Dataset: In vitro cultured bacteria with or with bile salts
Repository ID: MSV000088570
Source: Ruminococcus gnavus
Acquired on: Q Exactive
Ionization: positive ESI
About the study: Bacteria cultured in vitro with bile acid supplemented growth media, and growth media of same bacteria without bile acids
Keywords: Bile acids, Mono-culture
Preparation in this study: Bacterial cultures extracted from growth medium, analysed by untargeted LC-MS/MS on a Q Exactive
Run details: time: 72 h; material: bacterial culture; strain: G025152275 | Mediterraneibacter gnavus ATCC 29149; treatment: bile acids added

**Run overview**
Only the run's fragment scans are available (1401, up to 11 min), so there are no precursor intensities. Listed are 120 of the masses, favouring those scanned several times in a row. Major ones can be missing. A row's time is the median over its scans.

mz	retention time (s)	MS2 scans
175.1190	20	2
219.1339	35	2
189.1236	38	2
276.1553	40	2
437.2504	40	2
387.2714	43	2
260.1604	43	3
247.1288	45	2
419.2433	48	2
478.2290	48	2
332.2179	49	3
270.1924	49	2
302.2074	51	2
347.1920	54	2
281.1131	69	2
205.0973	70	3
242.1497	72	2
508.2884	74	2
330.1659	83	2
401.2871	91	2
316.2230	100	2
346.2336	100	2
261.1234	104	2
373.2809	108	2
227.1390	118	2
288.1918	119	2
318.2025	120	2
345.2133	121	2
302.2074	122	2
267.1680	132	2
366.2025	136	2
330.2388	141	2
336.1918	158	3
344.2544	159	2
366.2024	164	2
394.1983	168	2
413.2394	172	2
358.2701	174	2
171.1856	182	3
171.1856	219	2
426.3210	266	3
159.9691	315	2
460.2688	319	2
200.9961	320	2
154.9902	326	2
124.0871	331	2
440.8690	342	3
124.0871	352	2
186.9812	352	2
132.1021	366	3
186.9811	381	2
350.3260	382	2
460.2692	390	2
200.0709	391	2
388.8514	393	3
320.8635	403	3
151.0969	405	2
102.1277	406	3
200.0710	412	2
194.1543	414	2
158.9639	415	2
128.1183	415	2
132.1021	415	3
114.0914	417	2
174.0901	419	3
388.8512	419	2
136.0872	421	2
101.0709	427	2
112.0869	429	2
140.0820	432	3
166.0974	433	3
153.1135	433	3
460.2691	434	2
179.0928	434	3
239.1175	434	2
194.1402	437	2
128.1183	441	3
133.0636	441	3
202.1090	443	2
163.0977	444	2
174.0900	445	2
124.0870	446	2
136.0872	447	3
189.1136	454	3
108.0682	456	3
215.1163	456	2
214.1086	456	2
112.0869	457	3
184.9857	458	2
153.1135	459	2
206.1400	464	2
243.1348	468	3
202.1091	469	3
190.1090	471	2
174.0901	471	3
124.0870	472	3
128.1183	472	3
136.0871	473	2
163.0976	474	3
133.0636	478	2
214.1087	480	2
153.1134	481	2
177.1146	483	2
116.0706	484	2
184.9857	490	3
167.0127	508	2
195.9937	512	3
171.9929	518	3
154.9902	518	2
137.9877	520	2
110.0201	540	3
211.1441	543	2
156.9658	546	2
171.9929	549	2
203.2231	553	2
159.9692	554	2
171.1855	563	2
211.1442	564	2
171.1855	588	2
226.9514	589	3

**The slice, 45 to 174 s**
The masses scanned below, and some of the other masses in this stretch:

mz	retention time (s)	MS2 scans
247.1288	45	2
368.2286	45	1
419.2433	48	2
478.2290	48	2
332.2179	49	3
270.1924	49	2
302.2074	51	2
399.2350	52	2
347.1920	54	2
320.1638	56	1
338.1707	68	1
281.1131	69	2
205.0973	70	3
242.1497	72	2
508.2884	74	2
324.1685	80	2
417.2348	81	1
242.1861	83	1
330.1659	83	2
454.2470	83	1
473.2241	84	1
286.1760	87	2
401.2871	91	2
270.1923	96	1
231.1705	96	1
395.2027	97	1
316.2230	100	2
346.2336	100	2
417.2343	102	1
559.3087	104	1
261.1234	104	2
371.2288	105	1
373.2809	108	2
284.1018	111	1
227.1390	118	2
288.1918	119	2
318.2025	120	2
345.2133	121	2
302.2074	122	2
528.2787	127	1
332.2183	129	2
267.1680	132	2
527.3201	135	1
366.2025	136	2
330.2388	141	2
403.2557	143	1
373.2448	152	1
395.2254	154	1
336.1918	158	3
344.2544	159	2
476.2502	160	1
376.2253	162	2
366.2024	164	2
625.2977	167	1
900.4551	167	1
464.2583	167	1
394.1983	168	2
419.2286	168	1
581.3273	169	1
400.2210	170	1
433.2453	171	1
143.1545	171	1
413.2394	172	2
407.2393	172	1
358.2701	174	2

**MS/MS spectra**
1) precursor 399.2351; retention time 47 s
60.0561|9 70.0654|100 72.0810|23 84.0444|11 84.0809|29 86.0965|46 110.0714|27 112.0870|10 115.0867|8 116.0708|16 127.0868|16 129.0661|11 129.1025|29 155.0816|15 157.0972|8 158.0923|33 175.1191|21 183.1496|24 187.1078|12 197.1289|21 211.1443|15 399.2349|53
C17H31N6O5+; most likely C17H30N6O5 as [M+H]+. No structure assigned. Estimated probability 0.91. Class: Polypeptides.
Peak assignments:
- 399.2349 C17H31N6O5+ precursor
- 211.1443 C11H19N2O2+ loss of C6H12N4O3
- 197.1289 C10H17N2O2+
- 187.1078 C8H15N2O3+
- 183.1496 C10H19N2O+
- 175.1191 C6H15N4O2+
- 158.0923 C6H12N3O2+
- 157.0972 C7H13N2O2+
- 155.0816 C7H11N2O2+
- 129.1025 C6H13N2O+
- 129.0661 C5H9N2O2+
- 127.0868 C6H11N2O+
- 116.0708 C5H10NO2+
- 115.0867 C5H11N2O+
- 112.0870 C5H10N3+
- 110.0714 C5H8N3+
- 86.0965 C5H12N+
- 84.0809 C5H10N+
- 84.0444 C4H6NO+
- 72.0810 C4H10N+
- 70.0654 C4H8N+
Possible structures (probability):
- CC(C)CC(NC(=O)C1CCC(=O)N1)C(=O)NC(CCCN=C(N)N)C(=O)O as [M+H]+, p=0.10
- glutamylleucylarginine, CC(C)CC(NC(=O)C(N)CCC(=O)O)C(=O)NC(CCCN=C(N)N)C(=O)O as [M+H-H2O]+, p=0.04
- Pyroglutamylisoleucylarginine, CCC(C)C(NC(=O)C1CCC(=O)N1)C(=O)NC(CCCN=C(N)N)C(=O)O as [M+H]+, p=0.04
- other, p=0.82

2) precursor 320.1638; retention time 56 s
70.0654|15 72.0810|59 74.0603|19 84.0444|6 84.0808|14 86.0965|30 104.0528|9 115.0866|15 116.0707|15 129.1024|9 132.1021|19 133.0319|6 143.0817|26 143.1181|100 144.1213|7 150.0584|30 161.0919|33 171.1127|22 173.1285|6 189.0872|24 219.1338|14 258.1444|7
C13H26N3O4S+; most likely C13H25N3O4S as [M+H]+. No structure assigned. Estimated probability 0.99.
Peak assignments:
- 258.1444 C11H20N3O4+ loss of C2H6S
- 219.1338 C9H19N2O4+ loss of C4H7NS
- 189.0872 C7H13N2O4+ loss of C6H13NS
- 173.1285 C8H17N2O2+ loss of C5H9NO2S
- 171.1127 C8H15N2O2+ loss of C5H11NO2S
- 161.0919 C6H13N2O3+ loss of C7H13NOS
- 150.0584 C5H12NO2S+ loss of C8H14N2O2
- 143.1181 C7H15N2O+ loss of C6H11NO3S
- 143.0817 C6H11N2O2+ loss of C7H15NO2S
- 133.0319 C5H9O2S+ loss of C8H17N3O2
- 132.1021 C6H14NO2+ loss of C7H12N2O2S
- 129.1024 C6H13N2O+ loss of C7H13NO3S
- 116.0707 C5H10NO2+
- 115.0866 C5H11N2O+
- 104.0528 C4H10NS+
- 86.0965 C5H12N+
- 84.0808 C5H10N+
- 84.0444 C4H6NO+
- 74.0603 C3H8NO+
- 72.0810 C4H10N+
- 70.0654 C4H8N+

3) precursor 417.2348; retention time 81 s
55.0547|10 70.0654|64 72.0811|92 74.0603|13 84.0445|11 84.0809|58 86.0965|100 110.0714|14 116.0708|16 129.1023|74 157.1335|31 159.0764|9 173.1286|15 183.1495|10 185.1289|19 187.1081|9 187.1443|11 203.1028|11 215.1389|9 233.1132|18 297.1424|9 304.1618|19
C18H33N4O7+; most likely C18H32N4O7 as [M+H]+. No structure assigned. Estimated probability 0.95.
Peak assignments:
- 233.1132 C9H17N2O5+ loss of C9H16N2O2
- 215.1389 C10H19N2O3+
- 203.1028 C8H15N2O4+
- 187.1443 C9H19N2O2+
- 187.1081 C8H15N2O3+
- 185.1289 C9H17N2O2+
- 183.1495 C10H19N2O+
- 173.1286 C8H17N2O2+
- 159.0764 C6H11N2O3+
- 157.1335 C8H17N2O+
- 129.1023 C6H13N2O+
- 116.0708 C5H10NO2+
- 110.0714 C5H8N3+
- 86.0965 C5H12N+
- 84.0809 C5H10N+
- 84.0445 C4H6NO+
- 74.0603 C3H8NO+
- 72.0811 C4H10N+
- 70.0654 C4H8N+
- 55.0547 C4H7+

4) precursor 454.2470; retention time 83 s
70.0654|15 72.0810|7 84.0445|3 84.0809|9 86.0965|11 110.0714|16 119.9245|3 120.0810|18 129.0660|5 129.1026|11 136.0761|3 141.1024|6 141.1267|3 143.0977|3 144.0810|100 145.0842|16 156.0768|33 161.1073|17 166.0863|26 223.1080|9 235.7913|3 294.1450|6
Fragments with one fitting formula: 161.1073 C10H13N2+, 156.0768 C6H10N3O2+, 144.0810 C10H10N+, 141.1024 C7H13N2O+, 129.1026 C6H13N2O+, 120.0810 C8H10N+, 110.0714 C5H8N3+, 86.0965 C5H12N+, 84.0809 C5H10N+, 72.0810 C4H10N+, 70.0654 C4H8N+. No formula scored well. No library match.

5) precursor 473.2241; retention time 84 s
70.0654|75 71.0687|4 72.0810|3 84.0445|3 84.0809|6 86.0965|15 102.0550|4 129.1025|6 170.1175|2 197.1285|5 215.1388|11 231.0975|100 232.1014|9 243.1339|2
Ion formula C20H33N4O9+; adduct and structure open. Estimated probability 1.00.
Peak assignments:
- 231.0975 C9H15N2O5+
- 215.1388 C10H19N2O3+
- 197.1285 C10H17N2O2+
- 129.1025 C6H13N2O+
- 86.0965 C5H12N+
- 84.0809 C5H10N+
- 70.0654 C4H8N+

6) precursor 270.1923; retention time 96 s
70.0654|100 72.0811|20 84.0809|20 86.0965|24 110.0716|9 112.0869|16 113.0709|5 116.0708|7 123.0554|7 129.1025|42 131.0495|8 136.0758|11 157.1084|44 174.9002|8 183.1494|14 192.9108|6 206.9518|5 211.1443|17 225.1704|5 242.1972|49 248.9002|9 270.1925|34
[M+H-H2O]+ of C12H25N5O3; a weak lead is CCC(C)C(NC(=O)C(N)CCCN=C(N)N)C(=O)O or something close to it. Estimated probability 0.51.
Peak assignments:
- 270.1925 C12H24N5O2+ precursor
- 242.1972 C11H24N5O+ loss of CO
- 225.1704 C11H21N4O+ loss of CH3NO
- 211.1443 C11H19N2O2+ loss of CH5N3
- 183.1494 C10H19N2O+ loss of C2H5N3O
- 157.1084 C6H13N4O+ loss of C6H11NO
- 136.0758 C8H10NO+ loss of C4H14N4O
- 131.0495 C9H7O+
- 129.1025 C6H13N2O+ loss of C6H11N3O
- 123.0554 C6H7N2O+ loss of C6H17N3O
- 116.0708 C5H10NO2+ loss of C7H14N4
- 113.0709 C5H9N2O+ loss of C7H15N3O
- 112.0869 C5H10N3+ loss of C7H14N2O2
- 110.0716 C5H8N3+ loss of C7H16N2O2
- 86.0965 C5H12N+ loss of C7H12N4O2
- 84.0809 C5H10N+ loss of C7H14N4O2
- 72.0811 C4H10N+ loss of C8H14N4O2
- 70.0654 C4H8N+

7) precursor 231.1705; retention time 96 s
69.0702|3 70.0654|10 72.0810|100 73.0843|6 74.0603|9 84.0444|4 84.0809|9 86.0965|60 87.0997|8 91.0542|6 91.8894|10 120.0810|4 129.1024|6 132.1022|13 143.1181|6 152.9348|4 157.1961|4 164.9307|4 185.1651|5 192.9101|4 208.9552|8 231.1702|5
Tentative: ValylIsoleucine (C11H22N2O3, [M+H]+), CCC(C)C(NC(=O)C(N)C(C)C)C(=O)O, or a close isomer.
Peak assignments:
- 231.1702 C11H23N2O3+ precursor
- 185.1651 C10H21N2O+ loss of CH2O2
- 132.1022 C6H14NO2+ loss of C5H9NO
- 129.1024 C6H13N2O+ loss of C5H10O2
- 86.0965 C5H12N+ loss of C6H11NO3
- 84.0809 C5H10N+ loss of C6H13NO3
- 74.0603 C3H8NO+ loss of C8H15NO2
- 72.0810 C4H10N+ loss of C7H13NO3
- 70.0654 C4H8N+ loss of C7H15NO3

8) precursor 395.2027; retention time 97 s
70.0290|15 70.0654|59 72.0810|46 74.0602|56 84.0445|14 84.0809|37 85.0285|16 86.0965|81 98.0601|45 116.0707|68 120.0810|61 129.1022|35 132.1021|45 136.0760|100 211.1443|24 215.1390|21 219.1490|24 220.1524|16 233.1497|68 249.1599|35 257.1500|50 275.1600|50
Ion formula probably C16H31N2O9+. Estimated probability 0.54.
Peak assignments:
- 275.1600 C12H23N2O5+ loss of C4H8O4
- 257.1500 C12H21N2O4+ loss of C4H10O5
- 249.1599 C14H21N2O2+
- 233.1497 C10H21N2O4+ loss of C6H10O5
- 219.1490 C13H19N2O+
- 215.1390 C10H19N2O3+ loss of C6H12O6
- 211.1443 C11H19N2O2+ loss of C5H12O7
- 136.0760 C8H10NO+
- 132.1021 C6H14NO2+
- 129.1022 C6H13N2O+
- 120.0810 C8H10N+
- 116.0707 C5H10NO2+
- 98.0601 C5H8NO+
- 86.0965 C5H12N+
- 85.0285 C4H5O2+
- 84.0809 C5H10N+
- 84.0445 C4H6NO+
- 74.0602 C3H8NO+
- 72.0810 C4H10N+
- 70.0654 C4H8N+
- 70.0290 C3H4NO+

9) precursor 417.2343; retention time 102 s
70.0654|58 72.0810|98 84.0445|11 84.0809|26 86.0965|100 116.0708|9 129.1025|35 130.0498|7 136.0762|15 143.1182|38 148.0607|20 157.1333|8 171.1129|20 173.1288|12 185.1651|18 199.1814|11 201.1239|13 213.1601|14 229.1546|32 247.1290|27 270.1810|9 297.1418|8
C18H33N4O7+; most likely C18H32N4O7 as [M+H]+. No structure assigned. Estimated probability 0.95.
Peak assignments:
- 297.1418 C9H21N4O7+ loss of C9H12
- 270.1810 C13H24N3O3+ loss of C5H9NO4
- 247.1290 C10H19N2O5+ loss of C8H14N2O2
- 229.1546 C11H21N2O3+ loss of C7H12N2O4
- 213.1601 C11H21N2O2+
- 201.1239 C9H17N2O3+
- 199.1814 C11H23N2O+
- 185.1651 C10H21N2O+
- 173.1288 C8H17N2O2+
- 171.1129 C8H15N2O2+
- 157.1333 C8H17N2O+
- 148.0607 C5H10NO4+
- 143.1182 C7H15N2O+
- 136.0762 C8H10NO+
- 130.0498 C5H8NO3+
- 129.1025 C6H13N2O+
- 116.0708 C5H10NO2+
- 86.0965 C5H12N+
- 84.0809 C5H10N+
- 84.0445 C4H6NO+
- 72.0810 C4H10N+
- 70.0654 C4H8N+

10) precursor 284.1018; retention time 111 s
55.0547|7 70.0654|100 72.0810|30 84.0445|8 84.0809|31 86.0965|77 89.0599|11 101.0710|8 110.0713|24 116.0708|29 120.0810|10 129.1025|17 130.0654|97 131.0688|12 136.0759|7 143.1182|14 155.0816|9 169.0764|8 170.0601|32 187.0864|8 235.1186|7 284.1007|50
Ion formula probably C13H15N3NaO3+. This ion alone may not settle the call. Estimated probability 0.61.
Peak assignments:
- 284.1007 C13H15N3NaO3+ precursor
- 187.0864 C11H11N2O+ loss of C2H4NNaO2
- 170.0601 C11H8NO+ loss of C2H7N2NaO2
- 169.0764 C11H9N2+ loss of C2H6NNaO3
- 155.0816 C7H11N2O2+ loss of C6H4NNaO
- 136.0759 C8H10NO+ loss of C5H5N2NaO2
- 130.0654 C9H8N+ loss of C4H7N2NaO3
- 120.0810 C8H10N+ loss of C5H5N2NaO3
- 116.0708 C5H10NO2+ loss of C8H5N2NaO
- 110.0713 C5H8N3+ loss of C8H7NaO3
- 101.0710 C4H9N2O+ loss of C9H6NNaO2
- 86.0965 C5H12N+ loss of C8H3N2NaO3
- 84.0809 C5H10N+
- 84.0445 C4H6NO+
- 72.0810 C4H10N+
- 70.0654 C4H8N+
- 55.0547 C4H7+

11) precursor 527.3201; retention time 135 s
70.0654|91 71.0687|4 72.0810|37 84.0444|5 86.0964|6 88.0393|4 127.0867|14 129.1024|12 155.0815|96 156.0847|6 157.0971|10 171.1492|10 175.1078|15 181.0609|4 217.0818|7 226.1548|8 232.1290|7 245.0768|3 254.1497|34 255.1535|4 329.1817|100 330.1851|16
Ion formula C24H48KN4O6+; adduct and structure open. This ion alone may not settle the call. Estimated probability 0.92.
Peak assignments:
- 329.1817 C14H25N4O5+
- 254.1497 C12H20N3O3+
- 232.1290 C9H18N3O4+
- 226.1548 C11H20N3O2+
- 217.0818 C8H13N2O5+
- 181.0609 C8H9N2O3+
- 175.1078 C7H15N2O3+
- 171.1492 C9H19N2O+
- 157.0971 C7H13N2O2+
- 155.0815 C7H11N2O2+
- 129.1024 C6H13N2O+
- 127.0867 C6H11N2O+
- 86.0964 C5H12N+
- 84.0444 C4H6NO+
- 72.0810 C4H10N+
- 70.0654 C4H8N+

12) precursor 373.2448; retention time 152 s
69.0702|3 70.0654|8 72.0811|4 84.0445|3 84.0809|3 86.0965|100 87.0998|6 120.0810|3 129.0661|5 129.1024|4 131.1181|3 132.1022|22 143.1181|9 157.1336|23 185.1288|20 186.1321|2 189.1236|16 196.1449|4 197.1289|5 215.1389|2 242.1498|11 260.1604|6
[M+H]+ of C17H32N4O5; a weak lead is Gln-Leu-Ile, CCC(C)C(NC(=O)C(CC(C)C)NC(=O)C(N)CCC(N)=O)C(=O)O or something close to it. Estimated probability 0.51.
Peak assignments:
- 260.1604 C11H22N3O4+ loss of C6H11NO
- 242.1498 C11H20N3O3+ loss of C6H13NO2
- 197.1289 C10H17N2O2+ loss of C7H16N2O3
- 196.1449 C10H18N3O+ loss of C7H15NO4
- 189.1236 C8H17N2O3+ loss of C9H16N2O2
- 185.1288 C9H17N2O2+ loss of C8H16N2O3
- 157.1336 C8H17N2O+
- 143.1181 C7H15N2O+
- 132.1022 C6H14NO2+
- 129.0661 C5H9N2O2+
- 86.0965 C5H12N+
- 70.0654 C4H8N+

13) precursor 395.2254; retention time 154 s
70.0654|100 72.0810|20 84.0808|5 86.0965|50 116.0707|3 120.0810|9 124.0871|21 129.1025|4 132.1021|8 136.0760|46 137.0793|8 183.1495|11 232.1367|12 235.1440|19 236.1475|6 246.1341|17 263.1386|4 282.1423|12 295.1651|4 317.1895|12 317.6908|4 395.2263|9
Elutes with scan 12, and together they fit one molecule, C17H32N4O5, as [M+H]+ there and [M+Na]+ here. The ion is then C17H32N4NaO5+.
Peak assignments:
- 395.2263 C17H32N4NaO5+ precursor
- 295.1651 C15H23N2O4+
- 282.1423 C11H21N3NaO4+ loss of C6H11NO
- 246.1341 C11H20NO5+ loss of C6H12N3Na
- 235.1440 C13H19N2O2+
- 183.1495 C10H19N2O+
- 136.0760 C8H10NO+
- 132.1021 C6H14NO2+
- 129.1025 C6H13N2O+
- 124.0871 C6H10N3+
- 120.0810 C8H10N+
- 86.0965 C5H12N+
- 84.0808 C5H10N+
- 72.0810 C4H10N+
- 70.0654 C4H8N+

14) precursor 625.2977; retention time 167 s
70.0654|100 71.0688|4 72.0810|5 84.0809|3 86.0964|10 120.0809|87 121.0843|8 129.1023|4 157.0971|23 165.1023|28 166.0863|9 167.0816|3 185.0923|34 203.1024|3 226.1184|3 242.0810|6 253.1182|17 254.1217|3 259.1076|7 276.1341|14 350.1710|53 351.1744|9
[M+H]+ of C31H40N6O8; a weak lead is NC(=O)CCC(NC(=O)C(N)Cc1ccccc1)C(=O)N1CCCC1C(=O)NC(CO)C(=O)NC(Cc1ccccc1)C(=O)O or something close to it. Estimated probability 0.61.
Peak assignments:
- 350.1710 C17H24N3O5+
- 276.1341 C14H18N3O3+
- 259.1076 C14H15N2O3+
- 253.1182 C12H17N2O4+
- 242.0810 C14H12NO3+
- 185.0923 C8H13N2O3+
- 166.0863 C9H12NO2+
- 165.1023 C9H13N2O+
- 157.0971 C7H13N2O2+
- 120.0809 C8H10N+
- 86.0964 C5H12N+
- 72.0810 C4H10N+
- 70.0654 C4H8N+

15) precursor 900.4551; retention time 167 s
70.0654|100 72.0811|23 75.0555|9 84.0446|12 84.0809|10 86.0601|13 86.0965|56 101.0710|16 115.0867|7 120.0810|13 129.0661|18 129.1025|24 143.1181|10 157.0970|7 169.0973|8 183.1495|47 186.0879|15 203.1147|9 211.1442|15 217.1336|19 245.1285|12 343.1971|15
Fragments with one fitting formula: 169.0973 C8H13N2O2+, 143.1181 C7H15N2O+, 129.1025 C6H13N2O+, 129.0661 C5H9N2O2+, 120.0810 C8H10N+, 115.0867 C5H11N2O+, 101.0710 C4H9N2O+, 86.0965 C5H12N+, 86.0601 C4H8NO+, 84.0809 C5H10N+, 84.0446 C4H6NO+, 75.0555 C2H7N2O+, 72.0811 C4H10N+, 70.0654 C4H8N+. No formula scored well. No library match.

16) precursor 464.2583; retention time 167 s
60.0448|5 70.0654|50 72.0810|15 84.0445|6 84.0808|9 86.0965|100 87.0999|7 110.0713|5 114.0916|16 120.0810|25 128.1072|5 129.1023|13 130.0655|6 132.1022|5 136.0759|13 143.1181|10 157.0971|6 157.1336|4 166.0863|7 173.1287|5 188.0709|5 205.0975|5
Ion formula probably C23H35N4O6+. What was isolated is the M+1 isotope of that ion. Estimated probability 0.67.

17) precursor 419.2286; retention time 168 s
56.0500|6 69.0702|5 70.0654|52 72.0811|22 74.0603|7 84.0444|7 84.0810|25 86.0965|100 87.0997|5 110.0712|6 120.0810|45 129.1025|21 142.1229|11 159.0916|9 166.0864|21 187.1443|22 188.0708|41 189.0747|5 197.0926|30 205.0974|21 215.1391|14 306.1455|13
[M+H]+ of C21H30N4O5; a weak lead is CCC(C)C(N)C(=O)NC(C(=O)NC(Cc1c[nH]c2ccccc12)C(=O)O)C(C)O or something close to it. Estimated probability 0.52. Class: Polypeptides.
Peak assignments:
- 306.1455 C15H20N3O4+ loss of C6H11NO
- 215.1391 C10H19N2O3+
- 205.0974 C11H13N2O2+
- 197.0926 C9H13N2O3+
- 188.0708 C11H10NO2+
- 187.1443 C9H19N2O2+
- 166.0864 C9H12NO2+
- 159.0916 C10H11N2+
- 142.1229 C8H16NO+
- 129.1025 C6H13N2O+
- 120.0810 C8H10N+
- 110.0712 C5H8N3+
- 86.0965 C5H12N+
- 84.0810 C5H10N+
- 84.0444 C4H6NO+
- 74.0603 C3H8NO+
- 72.0811 C4H10N+
- 70.0654 C4H8N+
- 69.0702 C5H9+
- 56.0500 C3H6N+
Possible structures for C21H30N4O5 [M+H]+ (probability):
- CCC(C)C(N)C(=O)NC(C(=O)NC(Cc1c[nH]c2ccccc12)C(=O)O)C(C)O, p=0.34
- CCC(C)C(NC(=O)C(N)C(C)O)C(=O)NC(Cc1c[nH]c2ccccc12)C(=O)O, p=0.03
- other, p=0.63

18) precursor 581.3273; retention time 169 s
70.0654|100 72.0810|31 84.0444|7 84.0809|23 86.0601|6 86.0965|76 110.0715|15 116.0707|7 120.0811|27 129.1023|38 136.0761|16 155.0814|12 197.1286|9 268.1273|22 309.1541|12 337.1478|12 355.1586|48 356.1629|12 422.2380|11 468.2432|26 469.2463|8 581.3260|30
C25H46N6NaO8+; most likely C25H46N6O8 as [M+Na]+. No structure assigned. This ion alone may not settle the call. Estimated probability 0.84.
Peak assignments:
- 581.3260 C25H46N6NaO8+ precursor
- 468.2432 C19H35N5NaO7+ loss of C6H11NO
- 422.2380 C18H33N5NaO5+ loss of C7H13NO3
- 268.1273 C10H19N3NaO4+
- 197.1286 C10H17N2O2+
- 155.0814 C7H11N2O2+
- 136.0761 C8H10NO+
- 129.1023 C6H13N2O+
- 120.0811 C8H10N+
- 116.0707 C5H10NO2+
- 110.0715 C5H8N3+
- 86.0965 C5H12N+
- 86.0601 C4H8NO+
- 84.0809 C5H10N+
- 84.0444 C4H6NO+
- 72.0810 C4H10N+
- 70.0654 C4H8N+

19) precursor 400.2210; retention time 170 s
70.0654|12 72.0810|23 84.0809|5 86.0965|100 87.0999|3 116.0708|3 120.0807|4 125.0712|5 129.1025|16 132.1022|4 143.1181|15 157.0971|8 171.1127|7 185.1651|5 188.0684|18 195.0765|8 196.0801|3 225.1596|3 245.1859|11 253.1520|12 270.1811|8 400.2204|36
C20H31N3NaO4+; most likely C20H31N3O4 as [M+Na]+. No structure assigned. A better scan would help confirm this. Estimated probability 0.81.
Peak assignments:
- 400.2204 C20H31N3NaO4+ precursor
- 270.1811 C13H24N3O3+ loss of C7H7NaO
- 253.1520 C11H22N2NaO3+ loss of C9H9NO
- 245.1859 C12H25N2O3+ loss of C8H6NNaO
- 195.0765 C9H11N2O3+
- 188.0684 C9H11NNaO2+
- 185.1651 C10H21N2O+
- 171.1127 C8H15N2O2+
- 157.0971 C7H13N2O2+
- 143.1181 C7H15N2O+
- 132.1022 C6H14NO2+
- 129.1025 C6H13N2O+
- 125.0712 C6H9N2O+
- 86.0965 C5H12N+
- 84.0809 C5H10N+
- 72.0810 C4H10N+
- 70.0654 C4H8N+

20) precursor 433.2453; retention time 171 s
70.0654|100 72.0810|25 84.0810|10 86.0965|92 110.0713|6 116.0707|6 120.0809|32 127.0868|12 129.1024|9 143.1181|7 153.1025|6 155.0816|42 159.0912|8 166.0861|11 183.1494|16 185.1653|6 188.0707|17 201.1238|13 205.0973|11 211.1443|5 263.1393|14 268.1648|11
Ion formula probably C22H33N4O5+. Estimated probability 0.56.
Peak assignments:
- 268.1648 C13H22N3O3+ loss of C9H11NO2
- 263.1393 C14H19N2O3+ loss of C8H14N2O2
- 211.1443 C11H19N2O2+
- 205.0973 C11H13N2O2+
- 201.1238 C9H17N2O3+
- 188.0707 C11H10NO2+
- 185.1653 C10H21N2O+
- 183.1494 C10H19N2O+
- 166.0861 C9H12NO2+
- 159.0912 C10H11N2+
- 155.0816 C7H11N2O2+
- 153.1025 C8H13N2O+
- 143.1181 C7H15N2O+
- 129.1024 C6H13N2O+
- 127.0868 C6H11N2O+
- 120.0809 C8H10N+
- 116.0707 C5H10NO2+
- 110.0713 C5H8N3+
- 86.0965 C5H12N+
- 84.0810 C5H10N+
- 72.0810 C4H10N+
- 70.0654 C4H8N+

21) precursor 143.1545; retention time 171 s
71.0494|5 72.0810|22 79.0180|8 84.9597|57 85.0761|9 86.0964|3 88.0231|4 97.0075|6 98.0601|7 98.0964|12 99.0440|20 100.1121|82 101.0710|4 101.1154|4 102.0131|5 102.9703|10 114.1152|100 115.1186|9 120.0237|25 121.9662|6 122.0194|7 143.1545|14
C8H19N2+; most likely C8H18N2 as [M+H]+. No structure assigned. Estimated probability 0.84.
Peak assignments:
- 143.1545 C8H19N2+ precursor
- 100.1121 C6H14N+ loss of C2H5N
- 98.0964 C6H12N+ loss of C2H7N
- 85.0761 C4H9N2+ loss of C4H10
- 72.0810 C4H10N+ loss of C4H9N

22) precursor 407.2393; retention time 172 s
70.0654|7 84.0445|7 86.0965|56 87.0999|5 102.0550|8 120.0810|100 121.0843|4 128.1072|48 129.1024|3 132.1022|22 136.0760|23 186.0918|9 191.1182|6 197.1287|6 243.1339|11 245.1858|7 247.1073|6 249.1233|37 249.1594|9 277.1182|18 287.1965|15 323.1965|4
Fragments with one fitting formula: 136.0760 C8H10NO+, 132.1022 C6H14NO2+, 128.1072 C7H14NO+, 120.0810 C8H10N+, 102.0550 C4H8NO2+, 86.0965 C5H12N+, 84.0445 C4H6NO+, 70.0654 C4H8N+. No formula scored well. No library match.

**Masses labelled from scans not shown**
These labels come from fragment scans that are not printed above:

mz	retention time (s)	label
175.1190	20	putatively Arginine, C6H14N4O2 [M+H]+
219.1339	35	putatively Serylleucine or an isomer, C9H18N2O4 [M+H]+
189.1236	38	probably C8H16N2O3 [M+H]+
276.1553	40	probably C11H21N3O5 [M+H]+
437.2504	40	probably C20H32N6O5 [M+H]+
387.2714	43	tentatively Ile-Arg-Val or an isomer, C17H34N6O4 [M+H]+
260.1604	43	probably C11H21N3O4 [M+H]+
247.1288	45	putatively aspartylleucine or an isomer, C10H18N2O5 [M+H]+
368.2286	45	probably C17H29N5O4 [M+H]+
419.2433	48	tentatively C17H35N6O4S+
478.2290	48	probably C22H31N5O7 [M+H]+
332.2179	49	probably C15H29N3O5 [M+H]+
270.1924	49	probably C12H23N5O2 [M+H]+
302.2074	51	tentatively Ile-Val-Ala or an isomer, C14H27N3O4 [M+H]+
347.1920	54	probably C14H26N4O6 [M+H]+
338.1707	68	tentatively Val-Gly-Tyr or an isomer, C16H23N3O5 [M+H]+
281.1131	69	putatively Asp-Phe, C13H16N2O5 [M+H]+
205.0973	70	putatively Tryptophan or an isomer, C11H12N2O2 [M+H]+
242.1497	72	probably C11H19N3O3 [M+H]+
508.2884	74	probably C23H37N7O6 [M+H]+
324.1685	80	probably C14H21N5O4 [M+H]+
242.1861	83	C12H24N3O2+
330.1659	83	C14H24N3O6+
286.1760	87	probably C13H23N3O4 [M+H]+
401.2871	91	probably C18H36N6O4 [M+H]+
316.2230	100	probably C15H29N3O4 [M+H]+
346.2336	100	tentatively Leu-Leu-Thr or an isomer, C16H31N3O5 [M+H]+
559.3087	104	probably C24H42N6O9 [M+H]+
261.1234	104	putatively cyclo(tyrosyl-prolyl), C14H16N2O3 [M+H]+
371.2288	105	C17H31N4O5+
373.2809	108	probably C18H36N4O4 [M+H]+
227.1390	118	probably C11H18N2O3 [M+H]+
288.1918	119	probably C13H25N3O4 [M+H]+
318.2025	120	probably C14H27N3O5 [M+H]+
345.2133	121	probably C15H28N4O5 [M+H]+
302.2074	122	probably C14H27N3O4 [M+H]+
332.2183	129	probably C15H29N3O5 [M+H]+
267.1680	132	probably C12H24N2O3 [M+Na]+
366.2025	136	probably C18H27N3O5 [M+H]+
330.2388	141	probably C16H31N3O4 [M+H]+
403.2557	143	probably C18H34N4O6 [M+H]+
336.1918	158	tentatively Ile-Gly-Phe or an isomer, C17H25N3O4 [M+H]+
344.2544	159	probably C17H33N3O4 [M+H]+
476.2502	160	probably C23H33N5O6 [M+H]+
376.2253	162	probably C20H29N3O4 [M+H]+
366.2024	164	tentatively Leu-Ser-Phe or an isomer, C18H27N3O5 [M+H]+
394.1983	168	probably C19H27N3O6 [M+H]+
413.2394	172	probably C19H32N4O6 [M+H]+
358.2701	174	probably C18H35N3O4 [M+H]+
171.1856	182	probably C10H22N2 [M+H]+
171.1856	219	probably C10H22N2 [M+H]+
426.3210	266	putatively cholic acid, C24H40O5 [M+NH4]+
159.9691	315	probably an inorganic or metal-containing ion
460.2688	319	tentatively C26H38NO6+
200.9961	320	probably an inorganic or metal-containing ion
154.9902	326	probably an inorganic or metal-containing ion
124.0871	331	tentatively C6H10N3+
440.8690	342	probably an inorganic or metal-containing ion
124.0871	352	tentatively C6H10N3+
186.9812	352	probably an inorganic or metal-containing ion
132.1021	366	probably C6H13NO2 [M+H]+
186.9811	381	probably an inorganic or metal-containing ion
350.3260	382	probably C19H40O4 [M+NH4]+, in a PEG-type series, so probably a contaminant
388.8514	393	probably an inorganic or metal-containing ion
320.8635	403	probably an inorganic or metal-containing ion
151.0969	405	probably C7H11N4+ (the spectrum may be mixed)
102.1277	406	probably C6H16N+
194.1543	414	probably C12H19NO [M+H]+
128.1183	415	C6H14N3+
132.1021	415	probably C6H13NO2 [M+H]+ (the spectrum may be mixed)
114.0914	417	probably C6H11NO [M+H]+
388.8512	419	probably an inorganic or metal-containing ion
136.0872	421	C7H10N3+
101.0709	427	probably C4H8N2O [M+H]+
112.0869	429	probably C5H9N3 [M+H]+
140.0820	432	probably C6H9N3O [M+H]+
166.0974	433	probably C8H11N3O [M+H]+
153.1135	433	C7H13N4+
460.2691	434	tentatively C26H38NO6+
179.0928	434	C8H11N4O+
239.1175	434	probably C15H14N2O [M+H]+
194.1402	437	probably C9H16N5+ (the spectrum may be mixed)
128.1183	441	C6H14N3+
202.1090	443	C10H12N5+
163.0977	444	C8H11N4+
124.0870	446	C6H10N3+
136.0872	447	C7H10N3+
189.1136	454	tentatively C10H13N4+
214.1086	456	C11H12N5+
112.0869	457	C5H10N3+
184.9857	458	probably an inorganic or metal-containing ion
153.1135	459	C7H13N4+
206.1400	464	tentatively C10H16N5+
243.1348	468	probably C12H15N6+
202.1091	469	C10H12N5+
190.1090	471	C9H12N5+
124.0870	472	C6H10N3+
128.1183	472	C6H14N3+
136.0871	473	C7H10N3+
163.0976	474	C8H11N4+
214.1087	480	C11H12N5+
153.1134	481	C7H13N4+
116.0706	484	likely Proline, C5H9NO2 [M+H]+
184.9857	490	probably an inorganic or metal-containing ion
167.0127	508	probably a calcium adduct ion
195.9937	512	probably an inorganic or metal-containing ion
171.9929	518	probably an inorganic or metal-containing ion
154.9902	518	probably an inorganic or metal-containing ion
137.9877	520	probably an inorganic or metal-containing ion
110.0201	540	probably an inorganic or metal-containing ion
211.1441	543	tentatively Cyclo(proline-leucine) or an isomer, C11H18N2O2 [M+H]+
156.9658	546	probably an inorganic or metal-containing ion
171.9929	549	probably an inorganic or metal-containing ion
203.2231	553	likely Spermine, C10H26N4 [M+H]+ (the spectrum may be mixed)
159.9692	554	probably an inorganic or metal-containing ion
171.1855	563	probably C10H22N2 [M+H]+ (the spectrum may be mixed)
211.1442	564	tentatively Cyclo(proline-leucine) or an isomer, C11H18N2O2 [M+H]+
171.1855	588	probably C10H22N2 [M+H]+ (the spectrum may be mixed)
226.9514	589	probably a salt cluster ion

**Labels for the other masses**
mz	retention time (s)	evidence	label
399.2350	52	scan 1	probably C17H30N6O5 [M+H]+
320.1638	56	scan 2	probably C13H25N3O4S [M+H]+
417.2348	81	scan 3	probably C18H32N4O7 [M+H]+
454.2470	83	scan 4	unassigned
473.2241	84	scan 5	C20H33N4O9+
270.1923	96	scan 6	tentatively CCC(C)C(NC(=O)C(N)CCCN=C(N)N)C(=O)O or an isomer, C12H25N5O3 [M+H-H2O]+
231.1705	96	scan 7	tentatively ValylIsoleucine or an isomer, C11H22N2O3 [M+H]+
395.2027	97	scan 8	tentatively C16H31N2O9+
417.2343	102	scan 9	probably C18H32N4O7 [M+H]+
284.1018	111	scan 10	tentatively C13H15N3NaO3+
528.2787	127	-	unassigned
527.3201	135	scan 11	probably C24H48KN4O6+
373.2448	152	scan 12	tentatively Gln-Leu-Ile or an isomer, C17H32N4O5 [M+H]+
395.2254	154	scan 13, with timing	probably [M+Na]+ of the molecule that gives 373.2448 (tentatively Gln-Leu-Ile or an isomer)
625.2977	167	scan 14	tentatively NC(=O)CCC(NC(=O)C(N)Cc1ccccc1)C(=O)N1CCCC1C(=O)NC(CO)C(=O)NC(Cc1ccccc1)C(=O)O or an isomer, C31H40N6O8 [M+H]+
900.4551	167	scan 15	unassigned
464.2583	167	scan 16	perhaps an isotope peak of C23H35N4O6+
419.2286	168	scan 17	tentatively CCC(C)C(N)C(=O)NC(C(=O)NC(Cc1c[nH]c2ccccc12)C(=O)O)C(C)O or an isomer, C21H30N4O5 [M+H]+
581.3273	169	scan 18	probably C25H46N6O8 [M+Na]+
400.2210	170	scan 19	probably C20H31N3O4 [M+Na]+
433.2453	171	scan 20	tentatively C22H33N4O5+
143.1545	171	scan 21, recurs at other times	probably C8H18N2 [M+H]+ (perhaps background, or a peak's tail)
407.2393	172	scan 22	unassigned
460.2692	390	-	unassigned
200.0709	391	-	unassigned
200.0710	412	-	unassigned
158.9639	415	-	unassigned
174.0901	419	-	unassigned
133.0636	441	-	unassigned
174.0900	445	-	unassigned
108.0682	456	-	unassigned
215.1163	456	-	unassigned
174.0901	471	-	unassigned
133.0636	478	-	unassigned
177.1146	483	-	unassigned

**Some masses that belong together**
- At 152 s, 2 masses probably come from one molecule, tentatively Gln-Leu-Ile or an isomer (C17H32N4O5): 373.2448 [M+H]+ and 395.2254 [M+Na]+.